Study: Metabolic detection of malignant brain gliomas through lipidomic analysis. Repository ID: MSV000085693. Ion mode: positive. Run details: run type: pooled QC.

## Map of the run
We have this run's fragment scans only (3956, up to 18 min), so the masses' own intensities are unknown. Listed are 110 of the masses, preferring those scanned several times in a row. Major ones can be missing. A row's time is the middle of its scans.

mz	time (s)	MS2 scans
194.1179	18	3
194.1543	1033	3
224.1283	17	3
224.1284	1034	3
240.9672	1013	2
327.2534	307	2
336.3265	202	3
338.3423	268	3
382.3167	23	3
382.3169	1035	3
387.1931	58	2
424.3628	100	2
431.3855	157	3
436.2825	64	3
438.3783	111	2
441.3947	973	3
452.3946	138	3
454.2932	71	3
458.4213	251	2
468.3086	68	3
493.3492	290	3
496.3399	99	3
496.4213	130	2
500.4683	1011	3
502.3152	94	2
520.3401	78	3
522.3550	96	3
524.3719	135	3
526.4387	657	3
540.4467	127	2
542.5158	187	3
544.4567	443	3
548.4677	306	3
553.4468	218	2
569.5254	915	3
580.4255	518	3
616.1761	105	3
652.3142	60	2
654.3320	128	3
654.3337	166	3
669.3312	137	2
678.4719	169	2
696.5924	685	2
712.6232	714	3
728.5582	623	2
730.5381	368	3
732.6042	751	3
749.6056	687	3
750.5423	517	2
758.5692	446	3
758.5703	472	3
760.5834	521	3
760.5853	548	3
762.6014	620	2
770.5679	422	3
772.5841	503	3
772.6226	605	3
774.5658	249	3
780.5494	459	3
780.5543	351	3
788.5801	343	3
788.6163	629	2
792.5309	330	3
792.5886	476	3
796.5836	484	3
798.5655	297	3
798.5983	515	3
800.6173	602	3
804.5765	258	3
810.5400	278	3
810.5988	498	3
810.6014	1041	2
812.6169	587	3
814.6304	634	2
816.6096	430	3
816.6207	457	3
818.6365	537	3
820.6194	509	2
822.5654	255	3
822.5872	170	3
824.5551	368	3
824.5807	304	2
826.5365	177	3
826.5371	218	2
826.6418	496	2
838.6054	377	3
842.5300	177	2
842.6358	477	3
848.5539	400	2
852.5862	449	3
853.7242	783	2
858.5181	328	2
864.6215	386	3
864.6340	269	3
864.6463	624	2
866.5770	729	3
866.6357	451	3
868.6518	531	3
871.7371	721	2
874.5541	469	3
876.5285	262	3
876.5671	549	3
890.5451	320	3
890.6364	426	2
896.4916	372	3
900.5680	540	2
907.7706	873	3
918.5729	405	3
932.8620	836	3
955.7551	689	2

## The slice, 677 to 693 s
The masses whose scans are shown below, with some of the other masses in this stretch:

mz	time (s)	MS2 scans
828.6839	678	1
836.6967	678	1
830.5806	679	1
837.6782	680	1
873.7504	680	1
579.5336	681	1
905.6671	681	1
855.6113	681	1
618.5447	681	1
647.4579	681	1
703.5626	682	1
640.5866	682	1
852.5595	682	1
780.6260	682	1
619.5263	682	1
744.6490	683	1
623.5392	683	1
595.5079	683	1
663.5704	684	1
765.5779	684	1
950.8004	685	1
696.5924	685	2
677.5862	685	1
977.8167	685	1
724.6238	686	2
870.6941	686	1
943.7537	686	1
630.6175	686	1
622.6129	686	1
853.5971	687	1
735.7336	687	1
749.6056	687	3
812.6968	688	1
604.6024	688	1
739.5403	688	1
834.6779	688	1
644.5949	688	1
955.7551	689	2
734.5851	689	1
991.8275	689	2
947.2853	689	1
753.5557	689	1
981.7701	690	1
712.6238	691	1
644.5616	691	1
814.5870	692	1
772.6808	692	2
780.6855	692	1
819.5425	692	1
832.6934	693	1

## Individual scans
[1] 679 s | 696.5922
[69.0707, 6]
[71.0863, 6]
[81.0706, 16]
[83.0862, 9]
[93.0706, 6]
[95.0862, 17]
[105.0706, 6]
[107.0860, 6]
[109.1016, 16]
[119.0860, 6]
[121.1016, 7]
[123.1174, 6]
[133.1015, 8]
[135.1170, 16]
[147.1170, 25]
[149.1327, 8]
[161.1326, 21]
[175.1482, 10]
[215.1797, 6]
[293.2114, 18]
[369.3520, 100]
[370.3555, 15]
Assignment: C45H78NO4+; most likely C45H74O4 as [M+NH4]+. No structure assigned. (p = 0.87). Class: Steroids and steroid derivatives.
Fragment ions: 69.0707 = C5H9+; 71.0863 = C5H11+; 81.0706 = C6H9+; 83.0862 = C6H11+; 93.0706 = C7H9+; 95.0862 = C7H11+; 105.0706 = C8H9+; 107.0860 = C8H11+; 109.1016 = C8H13+; 119.0860 = C9H11+; 121.1016 = C9H13+; 123.1174 = C9H15+; 133.1015 = C10H13+; 135.1170 = C10H15+; 147.1170 = C11H15+; 149.1327 = C11H17+; 161.1326 = C12H17+; 175.1482 = C13H19+; 215.1797 = C16H23+; 293.2114 = C18H29O3+; 369.3520 = C27H45+

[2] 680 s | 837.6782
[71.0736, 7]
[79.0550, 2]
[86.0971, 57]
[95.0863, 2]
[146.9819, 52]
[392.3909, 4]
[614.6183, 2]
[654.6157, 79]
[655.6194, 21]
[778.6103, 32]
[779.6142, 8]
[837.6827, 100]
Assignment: Probably SM 42:1;O2, C47H95N2O6P, as [M+Na]+. (p = 0.82).
Fragment ions: 86.0971 = C5H12N+; 146.9819 = C2H5NaO4P+; 392.3909 = C26H50NO+; 778.6103 = C44H86NNaO6P+ (loss of C3H9N); 837.6827 = C47H95N2NaO6P+ (precursor)

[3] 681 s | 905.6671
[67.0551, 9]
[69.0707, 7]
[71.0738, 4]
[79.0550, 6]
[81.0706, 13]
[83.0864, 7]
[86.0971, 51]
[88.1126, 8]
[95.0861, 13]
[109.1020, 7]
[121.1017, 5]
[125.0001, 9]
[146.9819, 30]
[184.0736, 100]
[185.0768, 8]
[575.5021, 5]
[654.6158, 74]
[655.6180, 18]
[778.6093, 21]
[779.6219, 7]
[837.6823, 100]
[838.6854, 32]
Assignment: Low-mass fragments fit 121.1017 C9H13+, 109.1020 C8H13+, 95.0861 C7H11+, 88.1126 C5H14N+, 86.0971 C5H12N+, 83.0864 C6H11+, 81.0706 C6H9+, 79.0550 C6H7+, 69.0707 C5H9+, 67.0551 C5H7+.

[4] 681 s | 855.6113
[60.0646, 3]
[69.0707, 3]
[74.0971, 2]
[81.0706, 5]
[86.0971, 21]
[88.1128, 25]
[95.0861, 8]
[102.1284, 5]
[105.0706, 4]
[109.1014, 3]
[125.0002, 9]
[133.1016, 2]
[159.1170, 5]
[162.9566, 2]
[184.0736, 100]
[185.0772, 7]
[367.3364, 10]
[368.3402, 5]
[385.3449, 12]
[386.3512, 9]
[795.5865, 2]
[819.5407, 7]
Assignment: Low-mass fragments fit 95.0861 C7H11+, 88.1128 C5H14N+, 86.0971 C5H12N+.

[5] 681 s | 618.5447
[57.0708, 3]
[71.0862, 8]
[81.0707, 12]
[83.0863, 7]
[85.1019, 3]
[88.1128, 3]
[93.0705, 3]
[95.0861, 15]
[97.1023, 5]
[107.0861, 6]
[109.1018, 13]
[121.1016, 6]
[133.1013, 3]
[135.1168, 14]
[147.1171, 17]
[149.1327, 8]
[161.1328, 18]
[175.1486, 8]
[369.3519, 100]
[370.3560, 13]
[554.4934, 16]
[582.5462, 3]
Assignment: Tentative composition C39H72NO4+. (p = 0.78).
Fragment ions: 71.0862 = C5H11+; 81.0707 = C6H9+; 83.0863 = C6H11+; 95.0861 = C7H11+; 97.1023 = C7H13+; 107.0861 = C8H11+; 109.1018 = C8H13+; 121.1016 = C9H13+; 135.1168 = C10H15+; 147.1171 = C11H15+; 149.1327 = C11H17+; 161.1328 = C12H17+; 175.1486 = C13H19+; 369.3519 = C27H45+; 554.4934 = C37H64NO2+

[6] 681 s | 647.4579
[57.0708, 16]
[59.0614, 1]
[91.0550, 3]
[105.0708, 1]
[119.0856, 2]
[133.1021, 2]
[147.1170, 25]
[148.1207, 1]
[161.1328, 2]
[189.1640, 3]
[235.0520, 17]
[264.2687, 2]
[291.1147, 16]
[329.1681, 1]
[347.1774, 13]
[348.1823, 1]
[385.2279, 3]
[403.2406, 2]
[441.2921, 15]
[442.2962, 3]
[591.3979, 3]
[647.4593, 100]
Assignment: [M+H]+ of C42H63O3P; best candidate, uncertain: Irgafos 168, CC(C)(C)c1ccc(OP(Oc2ccc(C(C)(C)C)cc2C(C)(C)C)Oc2ccc(C(C)(C)C)cc2C(C)(C)C)c(C(C)(C)C)c1. (p = 0.50). Class: Benzene and substituted derivatives.
Fragment ions: 57.0708 = C4H9+; 91.0550 = C7H7+; 105.0708 = C8H9+; 119.0856 = C9H11+; 133.1021 = C10H13+; 147.1170 = C11H15+; 161.1328 = C12H17+; 189.1640 = C14H21+; 235.0520 = C12H12O3P+; 291.1147 = C16H20O3P+; 347.1774 = C20H28O3P+; 403.2406 = C24H36O3P+; 591.3979 = C38H56O3P+ (loss of C4H8); 647.4593 = C42H64O3P+ (precursor)
Candidates for C42H63O3P [M+H]+, with the chance of each: 0.50 Irgafos 168, CC(C)(C)c1ccc(OP(Oc2ccc(C(C)(C)C)cc2C(C)(C)C)Oc2ccc(C(C)(C)C)cc2C(C)(C)C)c(C(C)(C)C)c1; 0.07 tris(3,5-ditert-butylphenyl) phosphite, CC(C)(C)c1cc(OP(Oc2cc(C(C)(C)C)cc(C(C)(C)C)c2)Oc2cc(C(C)(C)C)cc(C(C)(C)C)c2)cc(C(C)(C)C)c1; 0.43 none of these

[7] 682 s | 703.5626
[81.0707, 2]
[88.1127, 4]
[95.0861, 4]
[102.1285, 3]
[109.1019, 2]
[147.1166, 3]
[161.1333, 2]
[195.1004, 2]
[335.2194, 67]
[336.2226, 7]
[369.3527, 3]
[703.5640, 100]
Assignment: C45H76NaO4+; most likely C45H76O4 as [M+Na]+. No structure assigned. (p = 0.79). Class: Steroids and steroid derivatives.
Fragment ions: 95.0861 = C7H11+; 147.1166 = C11H15+; 335.2194 = C18H32NaO4+; 703.5640 = C45H76NaO4+ (precursor)

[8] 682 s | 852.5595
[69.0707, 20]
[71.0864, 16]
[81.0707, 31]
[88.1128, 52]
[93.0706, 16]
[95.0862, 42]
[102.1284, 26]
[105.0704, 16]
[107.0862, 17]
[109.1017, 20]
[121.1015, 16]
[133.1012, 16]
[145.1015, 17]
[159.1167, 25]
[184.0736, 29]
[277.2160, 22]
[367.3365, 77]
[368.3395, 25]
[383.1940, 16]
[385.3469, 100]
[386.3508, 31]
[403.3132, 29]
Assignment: Low-mass fragments fit 159.1167 C12H15+, 145.1015 C11H13+, 133.1012 C10H13+, 121.1015 C9H13+, 109.1017 C8H13+, 107.0862 C8H11+, 105.0704 C8H9+, 102.1284 C6H16N+, 95.0862 C7H11+, 93.0706 C7H9+, 88.1128 C5H14N+, 81.0707 C6H9+, 71.0864 C5H11+, 69.0707 C5H9+.

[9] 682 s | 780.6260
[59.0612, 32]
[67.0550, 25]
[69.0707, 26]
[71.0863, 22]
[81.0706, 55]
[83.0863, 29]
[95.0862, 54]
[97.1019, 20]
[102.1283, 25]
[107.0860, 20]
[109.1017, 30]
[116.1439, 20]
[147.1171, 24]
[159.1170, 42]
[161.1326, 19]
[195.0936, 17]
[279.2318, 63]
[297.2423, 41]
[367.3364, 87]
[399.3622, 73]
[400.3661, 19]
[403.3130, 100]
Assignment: Low-mass fragments fit 161.1326 C12H17+, 159.1170 C12H15+, 147.1171 C11H15+, 116.1439 C7H18N+, 109.1017 C8H13+, 107.0860 C8H11+, 102.1283 C6H16N+, 97.1019 C7H13+, 95.0862 C7H11+, 83.0863 C6H11+, 81.0706 C6H9+, 71.0863 C5H11+, 69.0707 C5H9+, 67.0550 C5H7+, 59.0612 C2H7N2+.

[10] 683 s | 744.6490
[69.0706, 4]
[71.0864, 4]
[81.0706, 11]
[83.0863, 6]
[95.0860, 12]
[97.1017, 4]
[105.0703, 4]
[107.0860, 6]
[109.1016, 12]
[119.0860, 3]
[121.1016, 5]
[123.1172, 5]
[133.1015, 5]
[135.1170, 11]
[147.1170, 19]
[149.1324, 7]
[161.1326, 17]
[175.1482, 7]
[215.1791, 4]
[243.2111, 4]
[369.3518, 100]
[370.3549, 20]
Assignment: C47H86NO5+; most likely C47H82O5 as [M+NH4]+. No structure assigned. (p = 0.78).
Fragment ions: 69.0706 = C5H9+; 81.0706 = C6H9+; 83.0863 = C6H11+; 95.0860 = C7H11+; 107.0860 = C8H11+; 109.1016 = C8H13+; 121.1016 = C9H13+; 123.1172 = C9H15+; 133.1015 = C10H13+; 135.1170 = C10H15+; 147.1170 = C11H15+; 149.1324 = C11H17+; 161.1326 = C12H17+; 175.1482 = C13H19+; 243.2111 = C18H27+; 369.3518 = C27H45+

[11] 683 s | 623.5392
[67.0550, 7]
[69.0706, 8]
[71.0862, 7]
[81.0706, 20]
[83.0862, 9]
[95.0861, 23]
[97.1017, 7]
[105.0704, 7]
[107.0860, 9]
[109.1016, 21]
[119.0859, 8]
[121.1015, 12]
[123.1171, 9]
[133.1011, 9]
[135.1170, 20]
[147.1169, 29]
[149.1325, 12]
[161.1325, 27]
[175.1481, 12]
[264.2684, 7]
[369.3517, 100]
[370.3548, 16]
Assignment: A weak lead: CE 15:2;O, C42H70O3, [M+H]+. (p = 0.53).
Fragment ions: 67.0550 = C5H7+; 69.0706 = C5H9+; 71.0862 = C5H11+; 81.0706 = C6H9+; 83.0862 = C6H11+; 95.0861 = C7H11+; 97.1017 = C7H13+; 105.0704 = C8H9+; 107.0860 = C8H11+; 109.1016 = C8H13+; 119.0859 = C9H11+; 121.1015 = C9H13+; 123.1171 = C9H15+; 133.1011 = C10H13+; 135.1170 = C10H15+; 147.1169 = C11H15+; 149.1325 = C11H17+; 161.1325 = C12H17+; 175.1481 = C13H19+; 369.3517 = C27H45+

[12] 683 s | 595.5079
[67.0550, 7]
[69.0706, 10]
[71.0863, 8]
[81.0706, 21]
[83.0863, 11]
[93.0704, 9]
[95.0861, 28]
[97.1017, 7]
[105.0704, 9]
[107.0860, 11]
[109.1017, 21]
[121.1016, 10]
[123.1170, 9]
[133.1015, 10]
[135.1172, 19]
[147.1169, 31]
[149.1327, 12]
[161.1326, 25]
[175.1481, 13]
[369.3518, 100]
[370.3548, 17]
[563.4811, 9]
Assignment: Formula candidates: C40H67O3+, score 0.71. The first would be C40H66O3 as [M+H]+. Under C40H67O3+: assigned product ions: 563.4811 C39H63O2+, 369.3518 C27H45+, 175.1481 C13H19+, 161.1326 C12H17+, 149.1327 C11H17+, 147.1169 C11H15+, 135.1172 C10H15+, 133.1015 C10H13+, 123.1170 C9H15+, 121.1016 C9H13+, 109.1017 C8H13+, 107.0860 C8H11+, 105.0704 C8H9+, 97.1017 C7H13+, 95.0861 C7H11+, 93.0704 C7H9+, 83.0863 C6H11+, 81.0706 C6H9+, 71.0863 C5H11+, 69.0706 C5H9+, 67.0550 C5H7+.

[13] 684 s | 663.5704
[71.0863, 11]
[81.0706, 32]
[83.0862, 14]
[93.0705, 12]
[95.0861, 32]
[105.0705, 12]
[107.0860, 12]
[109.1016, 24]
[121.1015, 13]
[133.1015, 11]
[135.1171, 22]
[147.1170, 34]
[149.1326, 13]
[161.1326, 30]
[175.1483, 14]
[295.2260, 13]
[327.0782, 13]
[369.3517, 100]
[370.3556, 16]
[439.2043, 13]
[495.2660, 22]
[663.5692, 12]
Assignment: C45H75O3+; most likely C45H74O3 as [M+H]+. No structure assigned. (p = 0.91). Class: Steroids and steroid derivatives.
Fragment ions: 71.0863 = C5H11+; 81.0706 = C6H9+; 83.0862 = C6H11+; 93.0705 = C7H9+; 95.0861 = C7H11+; 105.0705 = C8H9+; 107.0860 = C8H11+; 109.1016 = C8H13+; 121.1015 = C9H13+; 133.1015 = C10H13+; 135.1171 = C10H15+; 147.1170 = C11H15+; 149.1326 = C11H17+; 161.1326 = C12H17+; 175.1483 = C13H19+; 295.2260 = C18H31O3+; 369.3517 = C27H45+; 663.5692 = C45H75O3+ (precursor)
Candidates for C45H74O3 [M+H]+, with the chance of each: 0.10 CCCCCCCc1ccc(CCCCCCC(=O)OC2CCC3(C)C(=CCC4C3CCC3(C)C(C(C)CCCC(C)C)CCC43)C2)o1; 0.05 CCCCCc1ccc(CCCCCCCCC(=O)OC2CCC3(C)C(=CCC4C3CCC3(C)C(C(C)CCCC(C)C)CCC43)C2)o1; 0.04 CCCCCc1oc(CCCCCCC(=O)OC2CCC3(C)C(=CCC4C3CCC3(C)C(C(C)CCCC(C)C)CCC43)C2)c(C)c1C; 0.81 none of these

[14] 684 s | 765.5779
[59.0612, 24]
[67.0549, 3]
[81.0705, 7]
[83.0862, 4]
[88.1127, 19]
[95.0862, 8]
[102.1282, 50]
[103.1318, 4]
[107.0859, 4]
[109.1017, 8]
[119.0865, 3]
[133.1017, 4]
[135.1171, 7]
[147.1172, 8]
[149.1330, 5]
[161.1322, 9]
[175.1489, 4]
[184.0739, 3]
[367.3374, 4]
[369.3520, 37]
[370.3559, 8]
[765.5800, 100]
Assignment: Elutes with scan 10, and the two masses fit one molecule, C47H82O5, as [M+NH4]+ there and [M+K]+ here. That would make the ion C47H82KO5+.

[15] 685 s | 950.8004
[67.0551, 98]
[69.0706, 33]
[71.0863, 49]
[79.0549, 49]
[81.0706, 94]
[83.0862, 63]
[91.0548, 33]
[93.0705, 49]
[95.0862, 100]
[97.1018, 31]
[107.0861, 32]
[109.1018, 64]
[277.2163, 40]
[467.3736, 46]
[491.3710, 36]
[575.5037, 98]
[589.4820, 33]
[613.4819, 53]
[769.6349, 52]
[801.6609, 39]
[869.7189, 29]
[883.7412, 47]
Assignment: Low-mass fragments fit 109.1018 C8H13+, 107.0861 C8H11+, 97.1018 C7H13+, 95.0862 C7H11+, 93.0705 C7H9+, 91.0548 C7H7+, 83.0862 C6H11+, 81.0706 C6H9+, 79.0549 C6H7+, 71.0863 C5H11+, 69.0706 C5H9+, 67.0551 C5H7+. Possible markers: 91.0548 (benzyl or tropylium).

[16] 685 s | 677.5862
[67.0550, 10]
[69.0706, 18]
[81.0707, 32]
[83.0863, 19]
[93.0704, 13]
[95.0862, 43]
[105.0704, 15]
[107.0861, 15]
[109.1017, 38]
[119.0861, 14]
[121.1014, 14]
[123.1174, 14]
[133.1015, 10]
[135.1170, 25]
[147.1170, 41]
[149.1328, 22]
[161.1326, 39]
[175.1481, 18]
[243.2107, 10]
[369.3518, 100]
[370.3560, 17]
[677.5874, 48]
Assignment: Tentative composition C46H77O3+. (p = 0.58).
Fragment ions: 67.0550 = C5H7+; 69.0706 = C5H9+; 81.0707 = C6H9+; 83.0863 = C6H11+; 93.0704 = C7H9+; 95.0862 = C7H11+; 105.0704 = C8H9+; 107.0861 = C8H11+; 109.1017 = C8H13+; 119.0861 = C9H11+; 121.1014 = C9H13+; 123.1174 = C9H15+; 133.1015 = C10H13+; 135.1170 = C10H15+; 147.1170 = C11H15+; 149.1328 = C11H17+; 161.1326 = C12H17+; 175.1481 = C13H19+; 243.2107 = C18H27+; 369.3518 = C27H45+; 677.5874 = C46H77O3+ (precursor)
Candidates for C46H76O3 [M+H]+, with the chance of each: 0.11 CCCCCCc1oc(CCCCCCC(=O)OC2CCC3(C)C(=CCC4C3CCC3(C)C(C(C)CCCC(C)C)CCC43)C2)c(C)c1C; 0.05 CCCCc1oc(CCCCCCCCC(=O)OC2CCC3(C)C(=CCC4C3CCC3(C)C(C(C)CCCC(C)C)CCC43)C2)c(C)c1C; 0.84 none of these

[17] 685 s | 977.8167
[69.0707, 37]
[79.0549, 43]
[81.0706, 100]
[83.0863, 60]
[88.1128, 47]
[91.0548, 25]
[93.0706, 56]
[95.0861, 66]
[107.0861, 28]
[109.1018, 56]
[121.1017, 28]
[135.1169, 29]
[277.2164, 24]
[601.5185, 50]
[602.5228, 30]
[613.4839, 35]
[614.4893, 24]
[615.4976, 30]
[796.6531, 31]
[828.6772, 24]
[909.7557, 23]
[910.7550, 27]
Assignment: Mass differences fit C5H8 to 909.7557. Low-mass fragments fit 135.1169 C10H15+, 121.1017 C9H13+, 109.1018 C8H13+, 107.0861 C8H11+, 95.0861 C7H11+, 93.0706 C7H9+, 91.0548 C7H7+, 88.1128 C5H14N+, 83.0863 C6H11+, 81.0706 C6H9+, 79.0549 C6H7+, 69.0707 C5H9+. Possible markers: 91.0548 (benzyl or tropylium).

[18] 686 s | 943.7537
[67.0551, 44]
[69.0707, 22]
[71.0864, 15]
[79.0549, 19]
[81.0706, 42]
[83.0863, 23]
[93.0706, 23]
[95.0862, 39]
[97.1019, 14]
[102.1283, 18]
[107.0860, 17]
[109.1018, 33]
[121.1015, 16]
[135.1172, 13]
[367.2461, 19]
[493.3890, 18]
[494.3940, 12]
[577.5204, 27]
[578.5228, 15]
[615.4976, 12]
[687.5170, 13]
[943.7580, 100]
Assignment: Low-mass fragments fit 135.1172 C10H15+, 121.1015 C9H13+, 109.1018 C8H13+, 107.0860 C8H11+, 102.1283 C6H16N+, 97.1019 C7H13+, 95.0862 C7H11+, 93.0706 C7H9+, 83.0863 C6H11+, 81.0706 C6H9+, 79.0549 C6H7+, 71.0864 C5H11+, 69.0707 C5H9+, 67.0551 C5H7+.

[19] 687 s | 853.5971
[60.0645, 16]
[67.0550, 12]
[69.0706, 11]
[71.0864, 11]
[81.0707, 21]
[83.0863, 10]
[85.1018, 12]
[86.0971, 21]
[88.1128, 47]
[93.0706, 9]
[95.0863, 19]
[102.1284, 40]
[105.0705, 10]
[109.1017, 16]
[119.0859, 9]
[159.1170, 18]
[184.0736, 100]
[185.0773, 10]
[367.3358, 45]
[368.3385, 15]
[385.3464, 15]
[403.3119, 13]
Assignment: Low-mass fragments fit 159.1170 C12H15+, 119.0859 C9H11+, 109.1017 C8H13+, 105.0705 C8H9+, 102.1284 C6H16N+, 95.0863 C7H11+, 93.0706 C7H9+, 88.1128 C5H14N+, 86.0971 C5H12N+, 85.1018 C6H13+, 83.0863 C6H11+, 81.0707 C6H9+, 71.0864 C5H11+, 69.0706 C5H9+, 67.0550 C5H7+.

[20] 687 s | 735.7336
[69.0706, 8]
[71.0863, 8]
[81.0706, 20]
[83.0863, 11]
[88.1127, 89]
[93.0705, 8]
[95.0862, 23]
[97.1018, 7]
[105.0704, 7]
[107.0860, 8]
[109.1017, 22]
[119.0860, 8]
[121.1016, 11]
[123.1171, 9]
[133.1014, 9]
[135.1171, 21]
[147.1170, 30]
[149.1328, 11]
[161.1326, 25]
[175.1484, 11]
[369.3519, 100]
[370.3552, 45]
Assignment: Low-mass fragments fit 161.1326 C12H17+, 149.1328 C11H17+, 147.1170 C11H15+, 135.1171 C10H15+, 133.1014 C10H13+, 123.1171 C9H15+, 121.1016 C9H13+, 119.0860 C9H11+, 109.1017 C8H13+, 107.0860 C8H11+, 105.0704 C8H9+, 97.1018 C7H13+, 95.0862 C7H11+, 93.0705 C7H9+, 88.1127 C5H14N+, 83.0863 C6H11+, 81.0706 C6H9+, 71.0863 C5H11+, 69.0706 C5H9+. Formula candidates: C47H95N2O3+, score 0.26.

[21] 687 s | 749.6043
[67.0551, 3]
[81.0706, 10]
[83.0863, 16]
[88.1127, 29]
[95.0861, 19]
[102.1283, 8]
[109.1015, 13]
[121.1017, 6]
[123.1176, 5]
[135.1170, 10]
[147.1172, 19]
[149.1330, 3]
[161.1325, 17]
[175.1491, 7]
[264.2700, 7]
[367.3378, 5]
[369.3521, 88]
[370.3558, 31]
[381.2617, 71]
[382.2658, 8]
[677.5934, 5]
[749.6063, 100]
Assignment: Appears at about the same time as scan 10, and the two masses fit one molecule, C47H82O5, as [M+NH4]+ there and [M+Na]+ here. That would make the ion C47H82NaO5+.
Fragment ions: 81.0706 = C6H9+; 83.0863 = C6H11+; 95.0861 = C7H11+; 109.1015 = C8H13+; 121.1017 = C9H13+; 123.1176 = C9H15+; 135.1170 = C10H15+; 147.1172 = C11H15+; 161.1325 = C12H17+; 175.1491 = C13H19+; 367.3378 = C27H43+; 677.5934 = C46H77O3+; 749.6063 = C47H82NaO5+ (precursor)

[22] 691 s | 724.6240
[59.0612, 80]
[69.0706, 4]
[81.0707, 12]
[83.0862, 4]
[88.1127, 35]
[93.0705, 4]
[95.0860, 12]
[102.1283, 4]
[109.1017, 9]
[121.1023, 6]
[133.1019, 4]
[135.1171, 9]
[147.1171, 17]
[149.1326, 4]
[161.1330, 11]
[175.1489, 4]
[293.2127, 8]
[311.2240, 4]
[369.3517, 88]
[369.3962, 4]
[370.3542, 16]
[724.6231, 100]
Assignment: Tentative composition C47H82NO4+. (p = 0.87).
Fragment ions: 69.0706 = C5H9+; 81.0707 = C6H9+; 83.0862 = C6H11+; 93.0705 = C7H9+; 95.0860 = C7H11+; 109.1017 = C8H13+; 121.1023 = C9H13+; 133.1019 = C10H13+; 135.1171 = C10H15+; 147.1171 = C11H15+; 149.1326 = C11H17+; 161.1330 = C12H17+; 175.1489 = C13H19+; 293.2127 = C18H29O3+; 311.2240 = C18H31O4+; 369.3517 = C27H45+; 724.6231 = C47H82NO4+ (precursor)

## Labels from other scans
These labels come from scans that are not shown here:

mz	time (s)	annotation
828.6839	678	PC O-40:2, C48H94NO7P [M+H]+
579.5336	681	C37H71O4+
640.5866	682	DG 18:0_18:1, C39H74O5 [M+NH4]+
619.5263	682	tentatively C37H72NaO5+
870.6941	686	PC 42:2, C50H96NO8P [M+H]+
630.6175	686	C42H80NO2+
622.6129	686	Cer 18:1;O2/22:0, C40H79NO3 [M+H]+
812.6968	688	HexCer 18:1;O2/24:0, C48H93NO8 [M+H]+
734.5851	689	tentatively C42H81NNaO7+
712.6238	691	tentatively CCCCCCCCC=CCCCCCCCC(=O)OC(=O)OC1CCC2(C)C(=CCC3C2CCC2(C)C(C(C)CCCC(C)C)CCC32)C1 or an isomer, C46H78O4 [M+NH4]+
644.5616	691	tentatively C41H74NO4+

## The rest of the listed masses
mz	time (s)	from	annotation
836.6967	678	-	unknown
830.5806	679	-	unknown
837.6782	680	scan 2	likely SM 42:1;O2, C47H95N2O6P [M+Na]+
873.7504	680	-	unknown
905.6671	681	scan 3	unknown
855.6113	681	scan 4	unknown
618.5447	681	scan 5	tentatively C39H72NO4+
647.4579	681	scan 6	tentatively Irgafos 168, C42H63O3P [M+H]+, usually a lab contaminant
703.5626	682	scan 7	probably C45H76O4 [M+Na]+
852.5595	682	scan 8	unknown
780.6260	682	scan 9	unknown
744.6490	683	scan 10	probably C47H82O5 [M+NH4]+
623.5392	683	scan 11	tentatively CE 15:2;O, C42H70O3 [M+H]+
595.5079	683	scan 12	unknown
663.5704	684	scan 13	probably C45H74O3 [M+H]+
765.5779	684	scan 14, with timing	probably [M+K]+ of the molecule that gives 744.6490 (C47H82O5)
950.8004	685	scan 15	unknown
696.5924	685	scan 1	probably C45H74O4 [M+NH4]+
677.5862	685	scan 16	tentatively C46H77O3+
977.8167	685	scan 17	unknown
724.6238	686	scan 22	tentatively C47H82NO4+
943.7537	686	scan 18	unknown
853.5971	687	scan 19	unknown
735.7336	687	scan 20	unknown
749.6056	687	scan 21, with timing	probably [M+Na]+ of the molecule that gives 744.6490 (C47H82O5)
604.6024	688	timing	probably [M+H-H2O]+ of the molecule that gives 622.6129 (Cer 18:1;O2/22:0)
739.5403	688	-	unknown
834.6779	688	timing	probably [M+Na]+ of the molecule that gives 812.6968 (HexCer 18:1;O2/24:0)
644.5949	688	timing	probably [M+Na]+ of the molecule that gives 622.6129 (Cer 18:1;O2/22:0)
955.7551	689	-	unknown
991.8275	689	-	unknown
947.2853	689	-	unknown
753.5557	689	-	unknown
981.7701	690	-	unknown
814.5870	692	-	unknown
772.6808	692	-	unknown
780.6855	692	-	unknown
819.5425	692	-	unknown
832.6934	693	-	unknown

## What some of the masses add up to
- At 683 s, 3 masses probably come from one molecule, C47H82O5: 744.6490 [M+NH4]+, 749.6056 [M+Na]+ and 765.5779 [M+K]+.
- At 686 s, 3 masses probably come from one molecule, Cer 18:1;O2/22:0 (C40H79NO3): 622.6129 [M+H]+, 644.5949 [M+Na]+ and 604.6024 [M+H-H2O]+.
- At 688 s, 2 masses probably come from one molecule, HexCer 18:1;O2/24:0 (C48H93NO8): 812.6968 [M+H]+ and 834.6779 [M+Na]+.